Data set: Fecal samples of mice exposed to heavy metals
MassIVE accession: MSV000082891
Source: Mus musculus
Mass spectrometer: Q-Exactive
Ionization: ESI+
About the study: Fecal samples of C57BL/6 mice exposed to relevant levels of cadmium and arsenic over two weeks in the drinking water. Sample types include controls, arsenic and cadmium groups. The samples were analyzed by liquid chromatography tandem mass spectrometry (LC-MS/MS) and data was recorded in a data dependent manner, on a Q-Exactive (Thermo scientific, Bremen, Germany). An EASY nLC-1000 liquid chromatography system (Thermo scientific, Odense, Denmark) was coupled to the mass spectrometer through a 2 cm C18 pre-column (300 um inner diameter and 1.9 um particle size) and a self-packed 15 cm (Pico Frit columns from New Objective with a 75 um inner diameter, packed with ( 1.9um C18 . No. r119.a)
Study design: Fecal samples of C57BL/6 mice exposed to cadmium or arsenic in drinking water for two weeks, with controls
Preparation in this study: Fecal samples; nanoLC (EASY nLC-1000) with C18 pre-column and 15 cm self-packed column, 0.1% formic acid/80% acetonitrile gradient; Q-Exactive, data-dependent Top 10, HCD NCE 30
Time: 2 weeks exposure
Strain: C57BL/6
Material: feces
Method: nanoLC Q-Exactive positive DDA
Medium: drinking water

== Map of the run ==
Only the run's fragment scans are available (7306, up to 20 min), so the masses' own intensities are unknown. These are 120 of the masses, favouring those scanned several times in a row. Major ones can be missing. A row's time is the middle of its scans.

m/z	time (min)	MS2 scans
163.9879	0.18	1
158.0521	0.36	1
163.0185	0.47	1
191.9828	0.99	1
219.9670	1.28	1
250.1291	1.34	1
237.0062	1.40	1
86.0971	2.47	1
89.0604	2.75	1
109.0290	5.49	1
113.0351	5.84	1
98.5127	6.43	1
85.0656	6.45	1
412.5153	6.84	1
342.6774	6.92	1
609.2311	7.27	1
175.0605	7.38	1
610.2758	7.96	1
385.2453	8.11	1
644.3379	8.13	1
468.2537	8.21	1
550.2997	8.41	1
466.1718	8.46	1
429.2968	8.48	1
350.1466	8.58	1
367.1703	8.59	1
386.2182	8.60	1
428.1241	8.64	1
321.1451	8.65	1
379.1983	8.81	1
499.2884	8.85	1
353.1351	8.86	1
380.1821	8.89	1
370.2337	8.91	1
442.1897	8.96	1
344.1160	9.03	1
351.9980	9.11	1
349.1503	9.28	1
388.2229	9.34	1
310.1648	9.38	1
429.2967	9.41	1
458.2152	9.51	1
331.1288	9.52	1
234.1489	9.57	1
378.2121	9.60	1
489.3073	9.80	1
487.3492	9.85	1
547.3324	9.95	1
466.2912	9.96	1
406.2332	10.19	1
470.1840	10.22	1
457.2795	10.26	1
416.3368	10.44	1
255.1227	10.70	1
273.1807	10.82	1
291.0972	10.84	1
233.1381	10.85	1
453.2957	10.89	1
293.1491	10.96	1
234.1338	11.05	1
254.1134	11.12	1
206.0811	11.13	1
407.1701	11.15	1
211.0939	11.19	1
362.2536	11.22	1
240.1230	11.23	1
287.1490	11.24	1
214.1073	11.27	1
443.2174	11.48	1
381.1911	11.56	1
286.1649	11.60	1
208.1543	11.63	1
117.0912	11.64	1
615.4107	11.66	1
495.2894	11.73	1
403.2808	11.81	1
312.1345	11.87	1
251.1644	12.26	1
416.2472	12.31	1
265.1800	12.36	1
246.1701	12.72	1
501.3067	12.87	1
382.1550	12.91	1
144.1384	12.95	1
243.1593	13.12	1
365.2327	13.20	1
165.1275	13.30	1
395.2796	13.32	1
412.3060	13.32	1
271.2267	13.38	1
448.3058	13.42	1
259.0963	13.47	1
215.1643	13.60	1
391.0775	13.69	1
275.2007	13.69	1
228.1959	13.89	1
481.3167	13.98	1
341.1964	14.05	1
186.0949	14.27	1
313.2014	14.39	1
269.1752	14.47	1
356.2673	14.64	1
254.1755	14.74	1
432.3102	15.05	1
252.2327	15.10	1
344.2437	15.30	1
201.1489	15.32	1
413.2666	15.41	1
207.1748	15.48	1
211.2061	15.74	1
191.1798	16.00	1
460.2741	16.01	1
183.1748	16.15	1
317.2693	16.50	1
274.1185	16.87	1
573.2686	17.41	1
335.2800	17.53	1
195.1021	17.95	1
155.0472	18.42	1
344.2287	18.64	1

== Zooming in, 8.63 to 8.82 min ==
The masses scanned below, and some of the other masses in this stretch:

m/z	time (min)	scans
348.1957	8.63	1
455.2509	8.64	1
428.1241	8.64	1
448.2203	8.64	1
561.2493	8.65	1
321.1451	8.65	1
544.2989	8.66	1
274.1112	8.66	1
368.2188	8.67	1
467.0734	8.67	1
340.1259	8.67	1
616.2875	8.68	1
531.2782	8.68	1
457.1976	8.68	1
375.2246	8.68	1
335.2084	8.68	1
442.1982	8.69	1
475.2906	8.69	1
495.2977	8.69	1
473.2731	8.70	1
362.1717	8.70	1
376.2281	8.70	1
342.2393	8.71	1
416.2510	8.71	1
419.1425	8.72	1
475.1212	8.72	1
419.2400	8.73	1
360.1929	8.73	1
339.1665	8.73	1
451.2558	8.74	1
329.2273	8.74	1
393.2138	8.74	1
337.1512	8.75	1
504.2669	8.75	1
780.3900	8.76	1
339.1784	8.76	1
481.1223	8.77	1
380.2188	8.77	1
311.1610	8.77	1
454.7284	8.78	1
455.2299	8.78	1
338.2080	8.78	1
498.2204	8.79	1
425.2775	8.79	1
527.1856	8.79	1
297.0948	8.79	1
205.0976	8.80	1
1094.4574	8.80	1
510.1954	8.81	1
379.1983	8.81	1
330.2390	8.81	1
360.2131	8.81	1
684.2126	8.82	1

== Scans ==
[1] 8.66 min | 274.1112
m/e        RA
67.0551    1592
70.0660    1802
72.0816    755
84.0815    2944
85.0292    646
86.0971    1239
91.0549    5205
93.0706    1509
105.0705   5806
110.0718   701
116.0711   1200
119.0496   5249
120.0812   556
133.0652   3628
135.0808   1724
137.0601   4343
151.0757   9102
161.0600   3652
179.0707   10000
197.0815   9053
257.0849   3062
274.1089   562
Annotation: Ion formula probably C12H20NO4S+.
Annotated peaks: 274.1089 = precursor | 257.0849 = C12H17O4S+ (NH3 lost) | 197.0815 = C10H13O4+ (C2H7NS lost) | 179.0707 = C10H11O3+ | 161.0600 = C10H9O2+ | 151.0757 = C9H11O2+ | 137.0601 = C8H9O2+ | 135.0808 = C9H11O+ | 133.0652 = C9H9O+ | 119.0496 = C8H7O+ | 105.0705 = C8H9+ | 93.0706 = C7H9+ | 91.0549 = C7H7+ | 85.0292 = C4H5O2+ | 67.0551 = C5H7+

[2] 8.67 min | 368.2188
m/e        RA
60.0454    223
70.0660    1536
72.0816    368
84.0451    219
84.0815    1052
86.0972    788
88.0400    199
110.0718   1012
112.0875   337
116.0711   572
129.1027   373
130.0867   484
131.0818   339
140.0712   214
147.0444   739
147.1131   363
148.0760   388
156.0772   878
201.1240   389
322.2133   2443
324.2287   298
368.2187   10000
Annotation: Ion formula probably C18H30N3O5+.
Annotated peaks: 368.2187 = precursor | 324.2287 = C17H30N3O3+ (CO2 lost) | 322.2133 = C17H28N3O3+ (CH2O2 lost) | 201.1240 = C9H17N2O3+ | 156.0772 = C6H10N3O2+ | 148.0760 = C9H10NO+ | 147.1131 = C6H15N2O2+ | 147.0444 = C9H7O2+ | 140.0712 = C7H10NO2+ | 131.0818 = C5H11N2O2+ | 130.0867 = C6H12NO2+ | 129.1027 = C6H13N2O+ | 116.0711 = C5H10NO2+ | 112.0875 = C5H10N3+ | 110.0718 = C5H8N3+ | 88.0400 = C3H6NO2+ | 86.0972 = C5H12N+ | 84.0815 = C5H10N+ | 84.0451 = C4H6NO+ | 72.0816 = C4H10N+ | 70.0660 = C4H8N+ | 60.0454 = C2H6NO+

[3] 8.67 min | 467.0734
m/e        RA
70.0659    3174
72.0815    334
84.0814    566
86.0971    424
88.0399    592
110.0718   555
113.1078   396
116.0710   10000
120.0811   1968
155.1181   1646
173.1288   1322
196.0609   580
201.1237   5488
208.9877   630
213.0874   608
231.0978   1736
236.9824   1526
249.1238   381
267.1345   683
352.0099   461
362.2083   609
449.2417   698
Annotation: By mass alone: 120.0811 C8H10N+, 116.0710 C5H10NO2+, 88.0399 C3H6NO2+, 84.0814 C5H10N+, 70.0659 C4H8N+. Often a marker: 120.0811 (phenylalanine immonium), 70.0659 (proline immonium); isomers are possible. Formula candidates: C14H21N4O10P2+, score 0.25. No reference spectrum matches.

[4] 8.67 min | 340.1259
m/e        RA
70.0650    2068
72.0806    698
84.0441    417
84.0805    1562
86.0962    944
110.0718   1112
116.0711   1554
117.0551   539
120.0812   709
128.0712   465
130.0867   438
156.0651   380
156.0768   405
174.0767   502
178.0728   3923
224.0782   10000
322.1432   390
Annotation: Ion C13H18N5O6+, likely [M+H]+ of C13H17N5O6; structure open. Class: Purine nucleosides.
Structure candidates for C13H17N5O6 [M+H]+, most likely first: CC(Nc1nc2c(ncn2C2CC(O)C(CO)O2)c(=O)[nH]1)C(=O)O, p=0.34 | not listed, p=0.66
Annotated peaks: 224.0782 = C8H10N5O3+ | 178.0728 = C7H8N5O+ | 174.0767 = C7H12NO4+ | 156.0768 = C6H10N3O2+ | 130.0867 = C6H12NO2+ | 128.0712 = C6H10NO2+ | 120.0812 = C8H10N+ | 117.0551 = C5H9O3+ | 116.0711 = C5H10NO2+ | 110.0718 = C5H8N3+ | 86.0962 = C5H12N+ | 84.0805 = C5H10N+ | 84.0441 = C4H6NO+ | 72.0806 = C4H10N+ | 70.0650 = C4H8N+

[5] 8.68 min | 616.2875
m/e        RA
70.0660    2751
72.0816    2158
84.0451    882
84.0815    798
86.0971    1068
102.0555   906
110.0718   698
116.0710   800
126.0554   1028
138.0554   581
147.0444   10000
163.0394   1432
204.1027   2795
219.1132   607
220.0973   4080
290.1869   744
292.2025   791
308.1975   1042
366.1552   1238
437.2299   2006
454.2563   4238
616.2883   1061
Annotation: Ion C31H42N3O10+, likely [M+H]+ of C31H41N3O10; structure open.
Structure candidates for C31H41N3O10 [M+H]+, most likely first: O=C(C=Cc1ccc(OC2OC(CO)C(O)C(O)C2O)cc1)NCCCCNCCCNC(=O)C=Cc1ccc(O)c(O)c1 (in silico), p=0.13 | O=C(C=Cc1ccc(O)c(O)c1)NCCCCNCCCNC(=O)C=Cc1ccc(OC2OC(CO)C(O)C(O)C2O)cc1 (in silico), p=0.05 | not listed, p=0.82
Annotated peaks: 616.2883 = precursor | 454.2563 = C22H36N3O7+ | 437.2299 = C22H33N2O7+ | 366.1552 = C18H24NO7+ | 308.1975 = C16H26N3O3+ | 292.2025 = C16H26N3O2+ | 290.1869 = C16H24N3O2+ | 220.0973 = C12H14NO3+ | 219.1132 = C12H15N2O2+ | 204.1027 = C12H14NO2+ | 163.0394 = C9H7O3+ | 147.0444 = C9H7O2+ | 138.0554 = C7H8NO2+ | 126.0554 = C6H8NO2+ | 116.0710 = C5H10NO2+ | 110.0718 = C5H8N3+ | 102.0555 = C4H8NO2+ | 86.0971 = C5H12N+ | 84.0815 = C5H10N+ | 84.0451 = C4H6NO+ | 72.0816 = C4H10N+ | 70.0660 = C4H8N+

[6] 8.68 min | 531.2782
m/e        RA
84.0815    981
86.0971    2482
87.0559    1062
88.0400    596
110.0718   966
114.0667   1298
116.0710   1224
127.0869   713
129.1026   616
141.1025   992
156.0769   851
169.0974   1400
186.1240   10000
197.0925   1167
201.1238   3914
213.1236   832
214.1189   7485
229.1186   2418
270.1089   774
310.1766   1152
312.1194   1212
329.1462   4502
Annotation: Ion C22H39N6O9+, likely [M+H]+ of C22H38N6O9; structure open.
Annotated peaks: 329.1462 = C13H21N4O6+ | 312.1194 = C13H18N3O6+ | 310.1766 = C15H24N3O4+ | 270.1089 = C11H16N3O5+ | 229.1186 = C10H17N2O4+ | 214.1189 = C9H16N3O3+ | 213.1236 = C10H17N2O3+ | 201.1238 = C9H17N2O3+ | 197.0925 = C9H13N2O3+ | 186.1240 = C8H16N3O2+ | 169.0974 = C8H13N2O2+ | 156.0769 = C6H10N3O2+ | 141.1025 = C7H13N2O+ | 129.1026 = C6H13N2O+ | 127.0869 = C6H11N2O+ | 116.0710 = C5H10NO2+ | 114.0667 = C4H8N3O+ | 110.0718 = C5H8N3+ | 88.0400 = C3H6NO2+ | 87.0559 = C3H7N2O+ | 86.0971 = C5H12N+ | 84.0815 = C5H10N+

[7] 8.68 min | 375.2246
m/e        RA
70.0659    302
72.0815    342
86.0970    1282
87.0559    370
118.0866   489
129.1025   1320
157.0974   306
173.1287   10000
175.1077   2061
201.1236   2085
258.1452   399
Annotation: Ion C16H31N4O6+, likely [M+H]+ of C16H30N4O6; structure open.
Annotated peaks: 201.1236 = C9H17N2O3+ | 175.1077 = C7H15N2O3+ | 173.1287 = C8H17N2O2+ | 129.1025 = C6H13N2O+ | 118.0866 = C5H12NO2+ | 86.0970 = C5H12N+

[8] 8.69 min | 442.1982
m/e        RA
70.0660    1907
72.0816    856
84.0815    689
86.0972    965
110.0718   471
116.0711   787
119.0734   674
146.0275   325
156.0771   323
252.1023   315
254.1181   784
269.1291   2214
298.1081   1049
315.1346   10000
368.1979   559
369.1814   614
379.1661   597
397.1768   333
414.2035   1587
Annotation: Ion C23H28N3O6+, likely [M+H]+ of C23H27N3O6; structure open. Class: Carboxylic acids and derivatives.
Structure candidates for C23H27N3O6 [M+H]+, most likely first: CC(C)C1NC(=O)C(N)Cc2ccc(O)c(c2)Oc2ccc(cc2)CC(C(=O)O)NC1=O (in silico), p=0.17 | not listed, p=0.83
Annotated peaks: 414.2035 = C22H28N3O5+ (CO lost) | 379.1661 = C22H23N2O4+ (CH5NO2 lost) | 369.1814 = C21H25N2O4+ (C2H3NO2 lost) | 368.1979 = C21H26N3O3+ (C2H2O3 lost) | 315.1346 = C17H19N2O4+ | 298.1081 = C17H16NO4+ | 269.1291 = C16H17N2O2+ | 254.1181 = C16H16NO2+ | 116.0711 = C5H10NO2+ | 110.0718 = C5H8N3+ | 86.0972 = C5H12N+ | 84.0815 = C5H10N+ | 72.0816 = C4H10N+ | 70.0660 = C4H8N+

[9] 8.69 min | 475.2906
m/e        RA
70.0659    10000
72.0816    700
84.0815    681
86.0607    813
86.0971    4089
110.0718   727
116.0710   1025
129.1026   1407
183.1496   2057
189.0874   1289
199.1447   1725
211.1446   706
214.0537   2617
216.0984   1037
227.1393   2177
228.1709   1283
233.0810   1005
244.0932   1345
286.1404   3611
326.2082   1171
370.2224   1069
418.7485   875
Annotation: By mass alone: 116.0710 C5H10NO2+, 86.0971 C5H12N+, 86.0607 C4H8NO+, 84.0815 C5H10N+, 72.0816 C4H10N+, 70.0659 C4H8N+. Often a marker: 86.0971 (leucine or isoleucine immonium), 70.0659 (proline immonium); isomers are possible. No formula scored well. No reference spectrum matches.

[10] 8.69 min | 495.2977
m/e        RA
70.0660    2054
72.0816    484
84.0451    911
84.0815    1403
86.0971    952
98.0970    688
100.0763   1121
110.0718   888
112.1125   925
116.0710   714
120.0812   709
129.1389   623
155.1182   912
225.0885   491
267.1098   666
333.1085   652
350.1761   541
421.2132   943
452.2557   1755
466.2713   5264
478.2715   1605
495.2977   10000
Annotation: Ion C28H39N4O4+, likely [M+H]+ of C28H38N4O4; structure open.
Structure candidates for C28H38N4O4 [M+H]+, most likely first: O=C1CC2NCCCNCCCCN(CCCN1)C(=O)CCc1ccc(O)c(c1)Oc1ccc2cc1 (in silico), p=0.11 | O=C1CC(c2ccc(O)cc2)NCCCNCCCCN(C(=O)C=Cc2ccc(O)cc2)CCCN1, p=0.04 | O=C1CC2NCCCNCCCCN(CCCN1)C(=O)C(Cc1ccc(O)cc1)c1cc2ccc1O (in silico), p=0.03 | not listed, p=0.82
Annotated peaks: 495.2977 = precursor | 478.2715 = C28H36N3O4+ (NH3 lost) | 466.2713 = C27H36N3O4+ (CH3N lost) | 452.2557 = C26H34N3O4+ (C2H5N lost) | 421.2132 = C25H29N2O4+ (C3H10N2 lost) | 350.1761 = C22H24NO3+ | 267.1098 = C11H15N4O4+ | 225.0885 = C10H13N2O4+ | 155.1182 = C8H15N2O+ | 129.1389 = C7H17N2+ | 120.0812 = C8H10N+ | 116.0710 = C5H10NO2+ | 112.1125 = C7H14N+ | 110.0718 = C5H8N3+ | 100.0763 = C5H10NO+ | 98.0970 = C6H12N+ | 86.0971 = C5H12N+ | 84.0815 = C5H10N+ | 84.0451 = C4H6NO+ | 72.0816 = C4H10N+ | 70.0660 = C4H8N+

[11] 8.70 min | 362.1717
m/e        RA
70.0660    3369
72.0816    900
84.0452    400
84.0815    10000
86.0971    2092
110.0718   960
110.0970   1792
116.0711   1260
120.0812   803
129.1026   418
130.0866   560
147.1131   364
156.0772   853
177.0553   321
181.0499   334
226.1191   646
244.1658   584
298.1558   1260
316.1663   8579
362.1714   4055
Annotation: Ion C18H24N3O5+; neutral C18H23N3O5, RDBE 9; structure open.
Annotated peaks: 362.1714 = precursor | 316.1663 = C17H22N3O3+ (CH2O2 lost) | 298.1558 = C17H20N3O2+ (CH2O2 + H2O lost) | 226.1191 = C10H16N3O3+ | 156.0772 = C6H10N3O2+ | 130.0866 = C6H12NO2+ | 129.1026 = C6H13N2O+ | 120.0812 = C8H10N+ | 116.0711 = C5H10NO2+ | 110.0970 = C7H12N+ | 110.0718 = C5H8N3+ | 86.0971 = C5H12N+ | 84.0815 = C5H10N+ | 84.0452 = C4H6NO+ | 72.0816 = C4H10N+ | 70.0660 = C4H8N+

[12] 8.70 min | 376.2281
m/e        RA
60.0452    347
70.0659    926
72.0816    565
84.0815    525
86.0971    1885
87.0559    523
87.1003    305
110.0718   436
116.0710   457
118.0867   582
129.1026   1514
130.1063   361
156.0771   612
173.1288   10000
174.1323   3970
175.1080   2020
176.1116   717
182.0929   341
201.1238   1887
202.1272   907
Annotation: By mass alone: 156.0771 C6H10N3O2+, 118.0867 C5H12NO2+, 87.0559 C3H7N2O+, 86.0971 C5H12N+, 84.0815 C5H10N+, 72.0816 C4H10N+, 70.0659 C4H8N+. Often a marker: 86.0971 (leucine or isoleucine immonium); isomers are possible. No formula scored well. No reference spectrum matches.

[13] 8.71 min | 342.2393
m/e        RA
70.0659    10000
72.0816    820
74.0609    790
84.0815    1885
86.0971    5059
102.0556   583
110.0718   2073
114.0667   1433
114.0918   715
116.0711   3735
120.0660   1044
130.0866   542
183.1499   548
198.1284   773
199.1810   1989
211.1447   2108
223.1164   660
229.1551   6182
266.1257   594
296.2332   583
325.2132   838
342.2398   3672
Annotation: Ion C17H32N3O4+, likely [M+H]+ of C17H31N3O4; structure open.
Structure candidates for C17H31N3O4 [M+H]+, most likely first: diprotin A, CCC(C)C(N)C(=O)N1CCCC1C(=O)NC(C(=O)O)C(C)CC, p=0.13 | Ile-Leu-Pro, CCC(C)C(N)C(=O)NC(CC(C)C)C(=O)N1CCCC1C(=O)O, p=0.05 | Ile-Ile-Pro, CCC(C)C(N)C(=O)NC(C(=O)N1CCCC1C(=O)O)C(C)CC, p=0.04 | not listed, p=0.78
Annotated peaks: 342.2398 = precursor | 325.2132 = C17H29N2O4+ (NH3 lost) | 296.2332 = C16H30N3O2+ (CH2O2 lost) | 229.1551 = C11H21N2O3+ | 211.1447 = C11H19N2O2+ | 199.1810 = C11H23N2O+ | 198.1284 = C14H16N+ | 183.1499 = C10H19N2O+ | 130.0866 = C6H12NO2+ | 120.0660 = C4H10NO3+ | 116.0711 = C5H10NO2+ | 114.0918 = C6H12NO+ | 114.0667 = C4H8N3O+ | 110.0718 = C5H8N3+ | 102.0556 = C4H8NO2+ | 86.0971 = C5H12N+ | 84.0815 = C5H10N+ | 74.0609 = C3H8NO+ | 72.0816 = C4H10N+ | 70.0659 = C4H8N+

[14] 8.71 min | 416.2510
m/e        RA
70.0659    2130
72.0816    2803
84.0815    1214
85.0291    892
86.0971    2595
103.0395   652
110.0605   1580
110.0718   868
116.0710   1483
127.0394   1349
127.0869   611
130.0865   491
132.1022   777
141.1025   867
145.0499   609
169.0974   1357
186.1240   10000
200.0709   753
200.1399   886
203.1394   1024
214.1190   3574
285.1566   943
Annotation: Ion C18H34N5O6+, likely [M+H]+ of C18H33N5O6; structure open.
Structure candidates for C18H33N5O6 [M+H]+, most likely first: CCC(C)C(NC(=O)C(NC(=O)C(N)CC(N)=O)C(C)C)C(=O)NC(C)C(=O)O (in silico), p=0.06 | CC(C)CC(NC(=O)C(NC(=O)C(N)CC(N)=O)C(C)C)C(=O)NC(C)C(=O)O (in silico), p=0.05 | not listed, p=0.89
Annotated peaks: 285.1566 = C12H21N4O4+ | 214.1190 = C9H16N3O3+ | 203.1394 = C9H19N2O3+ | 200.1399 = C9H18N3O2+ | 200.0709 = C12H10NO2+ | 186.1240 = C8H16N3O2+ | 169.0974 = C8H13N2O2+ | 145.0499 = C6H9O4+ | 141.1025 = C7H13N2O+ | 132.1022 = C6H14NO2+ | 130.0865 = C6H12NO2+ | 127.0869 = C6H11N2O+ | 127.0394 = C6H7O3+ | 116.0710 = C5H10NO2+ | 110.0718 = C5H8N3+ | 110.0605 = C6H8NO+ | 103.0395 = C4H7O3+ | 86.0971 = C5H12N+ | 85.0291 = C4H5O2+ | 84.0815 = C5H10N+ | 72.0816 = C4H10N+ | 70.0659 = C4H8N+

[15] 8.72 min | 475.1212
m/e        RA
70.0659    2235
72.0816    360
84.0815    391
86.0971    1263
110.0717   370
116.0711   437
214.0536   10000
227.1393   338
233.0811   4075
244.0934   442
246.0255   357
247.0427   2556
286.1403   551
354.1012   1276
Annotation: By mass alone: 86.0971 C5H12N+, 70.0659 C4H8N+. Often a marker: 70.0659 (proline immonium); isomers are possible. No formula scored well. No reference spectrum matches.

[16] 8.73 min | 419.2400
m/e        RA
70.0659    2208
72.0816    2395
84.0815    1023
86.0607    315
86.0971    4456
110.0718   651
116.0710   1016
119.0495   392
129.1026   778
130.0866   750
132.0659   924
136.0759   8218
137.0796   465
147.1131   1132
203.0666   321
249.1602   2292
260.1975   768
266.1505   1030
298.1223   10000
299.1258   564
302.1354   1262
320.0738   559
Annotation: By mass alone: 147.1131 C6H15N2O2+, 132.0659 C5H10NO3+, 116.0710 C5H10NO2+, 86.0971 C5H12N+, 84.0815 C5H10N+, 72.0816 C4H10N+, 70.0659 C4H8N+. Often a marker: 86.0971 (leucine or isoleucine immonium), 70.0659 (proline immonium); isomers are possible. No formula scored well. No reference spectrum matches.

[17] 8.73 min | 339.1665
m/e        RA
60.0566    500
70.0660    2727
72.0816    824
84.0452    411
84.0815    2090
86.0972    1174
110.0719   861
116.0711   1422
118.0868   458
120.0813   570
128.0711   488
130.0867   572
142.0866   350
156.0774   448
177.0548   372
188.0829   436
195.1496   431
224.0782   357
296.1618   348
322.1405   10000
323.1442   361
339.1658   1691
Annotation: The ion is C15H23N4O5+.
Annotated peaks: 339.1658 = precursor | 322.1405 = C15H20N3O5+ (NH3 lost) | 195.1496 = C11H19N2O+ | 188.0829 = C10H10N3O+ | 156.0774 = C6H10N3O2+ | 130.0867 = C6H12NO2+ | 128.0711 = C6H10NO2+ | 120.0813 = C8H10N+ | 118.0868 = C5H12NO2+ | 116.0711 = C5H10NO2+ | 110.0719 = C5H8N3+ | 86.0972 = C5H12N+ | 84.0815 = C5H10N+ | 84.0452 = C4H6NO+ | 72.0816 = C4H10N+ | 70.0660 = C4H8N+

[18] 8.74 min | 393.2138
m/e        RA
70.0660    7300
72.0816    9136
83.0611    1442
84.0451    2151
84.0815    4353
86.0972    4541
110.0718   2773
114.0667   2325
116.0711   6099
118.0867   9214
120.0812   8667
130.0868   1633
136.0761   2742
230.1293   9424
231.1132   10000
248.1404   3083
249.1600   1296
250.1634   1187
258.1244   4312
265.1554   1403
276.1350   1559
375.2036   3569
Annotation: Likely Gln-Phe-Val, CC(C)C(NC(=O)C(Cc1ccccc1)NC(=O)C(N)CCC(N)=O)C(=O)O or a close isomer (C19H28N4O5, [M+H]+).
Annotated peaks: 375.2036 = C19H27N4O4+ (H2O lost) | 276.1350 = C14H18N3O3+ | 265.1554 = C14H21N2O3+ | 258.1244 = C14H16N3O2+ | 249.1600 = C14H21N2O2+ | 248.1404 = C13H18N3O2+ | 231.1132 = C13H15N2O2+ | 230.1293 = C13H16N3O+ | 136.0761 = C8H10NO+ | 130.0868 = C6H12NO2+ | 120.0812 = C8H10N+ | 118.0867 = C5H12NO2+ | 116.0711 = C5H10NO2+ | 114.0667 = C4H8N3O+ | 110.0718 = C5H8N3+ | 86.0972 = C5H12N+ | 84.0815 = C5H10N+ | 84.0451 = C4H6NO+ | 83.0611 = C4H7N2+ | 72.0816 = C4H10N+ | 70.0660 = C4H8N+

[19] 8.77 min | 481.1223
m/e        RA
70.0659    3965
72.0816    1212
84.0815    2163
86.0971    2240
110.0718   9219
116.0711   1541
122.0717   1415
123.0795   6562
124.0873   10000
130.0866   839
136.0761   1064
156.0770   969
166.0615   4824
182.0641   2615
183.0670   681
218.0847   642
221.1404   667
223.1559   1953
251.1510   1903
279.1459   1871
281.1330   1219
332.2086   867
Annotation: By mass alone: 156.0770 C6H10N3O2+, 124.0873 C6H10N3+, 116.0711 C5H10NO2+, 86.0971 C5H12N+, 84.0815 C5H10N+, 72.0816 C4H10N+, 70.0659 C4H8N+. Often a marker: 86.0971 (leucine or isoleucine immonium), 84.0815 (lysine or pipecolate immonium), 70.0659 (proline immonium); isomers are possible. No formula scored well. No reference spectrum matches.

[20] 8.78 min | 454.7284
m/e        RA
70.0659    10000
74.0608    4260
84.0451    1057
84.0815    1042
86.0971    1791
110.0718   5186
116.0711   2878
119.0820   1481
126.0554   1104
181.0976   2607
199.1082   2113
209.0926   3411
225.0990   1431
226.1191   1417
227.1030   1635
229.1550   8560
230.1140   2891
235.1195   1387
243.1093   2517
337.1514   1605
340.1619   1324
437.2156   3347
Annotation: By mass alone: 119.0820 C4H11N2O2+, 116.0711 C5H10NO2+, 86.0971 C5H12N+, 84.0815 C5H10N+, 84.0451 C4H6NO+, 74.0608 C3H8NO+, 70.0659 C4H8N+. Often a marker: 86.0971 (leucine or isoleucine immonium), 70.0659 (proline immonium); isomers are possible. No formula scored well. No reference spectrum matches.

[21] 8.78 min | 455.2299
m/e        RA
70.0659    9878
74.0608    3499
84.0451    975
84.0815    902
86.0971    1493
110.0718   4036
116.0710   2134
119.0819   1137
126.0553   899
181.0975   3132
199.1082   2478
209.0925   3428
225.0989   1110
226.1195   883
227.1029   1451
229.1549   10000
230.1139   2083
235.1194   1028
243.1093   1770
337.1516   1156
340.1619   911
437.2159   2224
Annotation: Formula candidates: C24H31N4O5+, score 0.74. The first would be C24H30N4O5 as [M+H]+. If C24H31N4O5+: peaks explained: 337.1516 C15H21N4O5+, 243.1093 C9H15N4O4+, 235.1194 C11H15N4O2+, 230.1139 C9H16N3O4+, 229.1549 C11H21N2O3+, 227.1029 C10H15N2O4+, 226.1195 C10H16N3O3+, 225.0989 C9H13N4O3+, 209.0925 C10H13N2O3+, 199.1082 C9H15N2O3+, 181.0975 C9H13N2O2+, 126.0553 C6H8NO2+, 119.0819 C4H11N2O2+, 116.0710 C5H10NO2+, 110.0718 C5H8N3+, 86.0971 C5H12N+, 84.0815 C5H10N+, 84.0451 C4H6NO+, 74.0608 C3H8NO+, 70.0659 C4H8N+. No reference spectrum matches.

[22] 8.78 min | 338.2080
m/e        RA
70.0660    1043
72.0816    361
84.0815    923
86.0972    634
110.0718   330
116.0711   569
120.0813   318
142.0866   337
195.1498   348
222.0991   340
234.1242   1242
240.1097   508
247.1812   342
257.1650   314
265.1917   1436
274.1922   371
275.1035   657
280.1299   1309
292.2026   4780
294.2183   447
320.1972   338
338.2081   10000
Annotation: Ion C17H28N3O4+, likely [M+H]+ of C17H27N3O4; structure open.
Annotated peaks: 338.2081 = precursor | 320.1972 = C17H26N3O3+ (H2O lost) | 294.2183 = C16H28N3O2+ (CO2 lost) | 292.2026 = C16H26N3O2+ (CH2O2 lost) | 280.1299 = C13H18N3O4+ (C4H10 lost) | 274.1922 = C16H24N3O+ (CH2O2 + H2O lost) | 265.1917 = C15H25N2O2+ (C2H3NO2 lost) | 257.1650 = C16H21N2O+ | 247.1812 = C15H23N2O+ (C2H5NO3 lost) | 234.1242 = C12H16N3O2+ | 195.1498 = C11H19N2O+ | 142.0866 = C7H12NO2+ | 120.0813 = C8H10N+ | 116.0711 = C5H10NO2+ | 110.0718 = C5H8N3+ | 86.0972 = C5H12N+ | 84.0815 = C5H10N+ | 72.0816 = C4H10N+ | 70.0660 = C4H8N+

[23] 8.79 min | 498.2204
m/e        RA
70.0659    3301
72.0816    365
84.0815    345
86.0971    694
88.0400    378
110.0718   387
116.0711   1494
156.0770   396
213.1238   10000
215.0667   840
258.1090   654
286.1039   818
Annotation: Ion C21H32N5O9+, likely [M+H]+ of C21H31N5O9; structure open.
Structure candidates for C21H31N5O9 [M+H]+, most likely first: CC(=O)NCC(=O)NC(CC(=O)O)C(=O)NC(C)C(=O)N1CCCC1C(=O)N1CCCC1C(=O)O (in silico), p=0.11 | not listed, p=0.89
Annotated peaks: 286.1039 = C11H16N3O6+ | 258.1090 = C10H16N3O5+ | 215.0667 = C8H11N2O5+ | 213.1238 = C10H17N2O3+ | 116.0711 = C5H10NO2+ | 86.0971 = C5H12N+ | 70.0659 = C4H8N+

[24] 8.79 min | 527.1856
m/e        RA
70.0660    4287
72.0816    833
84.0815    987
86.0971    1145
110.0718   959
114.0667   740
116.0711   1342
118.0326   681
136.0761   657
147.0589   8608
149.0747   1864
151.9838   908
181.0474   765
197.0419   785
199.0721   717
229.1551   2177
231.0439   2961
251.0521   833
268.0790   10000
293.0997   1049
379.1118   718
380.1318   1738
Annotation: Ion C19H35N4O9S2+, likely [M+H]+ of C19H34N4O9S2; structure open.
Structure candidates for C19H34N4O9S2 [M+H]+, most likely first: CC(C)(CO)C(O)C(=O)NCCC(=O)NCCSSCC(NC(=O)CCC(N)C(=O)O)C(=O)O (in silico), p=0.13 | not listed, p=0.87
Annotated peaks: 380.1318 = C14H26N3O5S2+ | 229.1551 = C11H21N2O3+ | 199.0721 = C8H11N2O4+ | 181.0474 = C5H13N2OS2+ | 149.0747 = C5H13N2OS+ | 147.0589 = C5H11N2OS+ | 136.0761 = C8H10NO+ | 118.0326 = C4H8NOS+ | 116.0711 = C5H10NO2+ | 114.0667 = C4H8N3O+ | 110.0718 = C5H8N3+ | 86.0971 = C5H12N+ | 84.0815 = C5H10N+ | 72.0816 = C4H10N+ | 70.0660 = C4H8N+

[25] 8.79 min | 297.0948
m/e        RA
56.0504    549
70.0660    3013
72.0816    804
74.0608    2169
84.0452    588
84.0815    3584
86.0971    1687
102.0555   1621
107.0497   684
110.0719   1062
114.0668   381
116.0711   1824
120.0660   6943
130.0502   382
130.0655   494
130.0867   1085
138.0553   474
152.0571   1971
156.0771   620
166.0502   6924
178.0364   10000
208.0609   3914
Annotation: By mass alone: 156.0771 C6H10N3O2+, 120.0660 C4H10NO3+, 116.0711 C5H10NO2+, 102.0555 C4H8NO2+, 86.0971 C5H12N+, 84.0815 C5H10N+, 84.0452 C4H6NO+, 74.0608 C3H8NO+, 72.0816 C4H10N+, 70.0660 C4H8N+, 56.0504 C3H6N+. Often a marker: 84.0815 (lysine or pipecolate immonium), 70.0660 (proline immonium); isomers are possible. Formula candidates: C10H13N6O5+, score 0.39. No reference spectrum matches.

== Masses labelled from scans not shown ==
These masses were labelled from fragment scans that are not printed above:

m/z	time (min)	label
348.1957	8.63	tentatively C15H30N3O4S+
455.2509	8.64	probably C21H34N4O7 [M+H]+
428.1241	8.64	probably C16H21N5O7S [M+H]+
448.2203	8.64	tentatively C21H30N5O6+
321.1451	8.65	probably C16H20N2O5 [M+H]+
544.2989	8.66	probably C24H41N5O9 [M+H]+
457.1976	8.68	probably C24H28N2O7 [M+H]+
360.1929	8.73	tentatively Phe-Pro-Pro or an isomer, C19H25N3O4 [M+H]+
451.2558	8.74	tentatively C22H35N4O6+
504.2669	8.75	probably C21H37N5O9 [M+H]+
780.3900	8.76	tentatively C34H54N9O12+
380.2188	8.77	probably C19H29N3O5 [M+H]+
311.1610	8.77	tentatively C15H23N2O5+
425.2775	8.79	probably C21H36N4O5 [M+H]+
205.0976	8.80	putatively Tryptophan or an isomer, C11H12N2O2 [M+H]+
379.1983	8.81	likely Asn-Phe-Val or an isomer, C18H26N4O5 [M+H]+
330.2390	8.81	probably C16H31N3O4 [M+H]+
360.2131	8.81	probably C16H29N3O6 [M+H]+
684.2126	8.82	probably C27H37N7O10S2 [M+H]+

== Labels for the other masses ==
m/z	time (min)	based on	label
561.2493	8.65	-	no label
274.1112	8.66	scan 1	tentatively C12H20NO4S+
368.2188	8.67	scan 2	tentatively C18H30N3O5+
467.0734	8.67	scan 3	no label
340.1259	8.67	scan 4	probably C13H17N5O6 [M+H]+
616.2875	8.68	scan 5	probably C31H41N3O10 [M+H]+
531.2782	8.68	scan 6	probably C22H38N6O9 [M+H]+
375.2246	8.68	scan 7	probably C16H30N4O6 [M+H]+
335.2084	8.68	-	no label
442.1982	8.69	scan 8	probably C23H27N3O6 [M+H]+
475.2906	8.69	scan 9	no label
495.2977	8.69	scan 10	probably C28H38N4O4 [M+H]+
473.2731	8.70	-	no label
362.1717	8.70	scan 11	C18H24N3O5+
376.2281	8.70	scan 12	no label
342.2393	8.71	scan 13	probably C17H31N3O4 [M+H]+
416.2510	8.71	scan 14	probably C18H33N5O6 [M+H]+
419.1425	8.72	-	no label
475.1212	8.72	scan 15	no label
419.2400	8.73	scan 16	no label
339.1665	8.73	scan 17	C15H23N4O5+
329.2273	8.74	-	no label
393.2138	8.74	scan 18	likely Gln-Phe-Val or an isomer, C19H28N4O5 [M+H]+
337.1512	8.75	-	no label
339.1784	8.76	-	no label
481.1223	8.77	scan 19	no label
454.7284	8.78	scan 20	no label
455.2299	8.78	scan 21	no label
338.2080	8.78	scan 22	probably C17H27N3O4 [M+H]+
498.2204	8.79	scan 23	probably C21H31N5O9 [M+H]+
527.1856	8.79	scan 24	probably C19H34N4O9S2 [M+H]+
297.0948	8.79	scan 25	no label
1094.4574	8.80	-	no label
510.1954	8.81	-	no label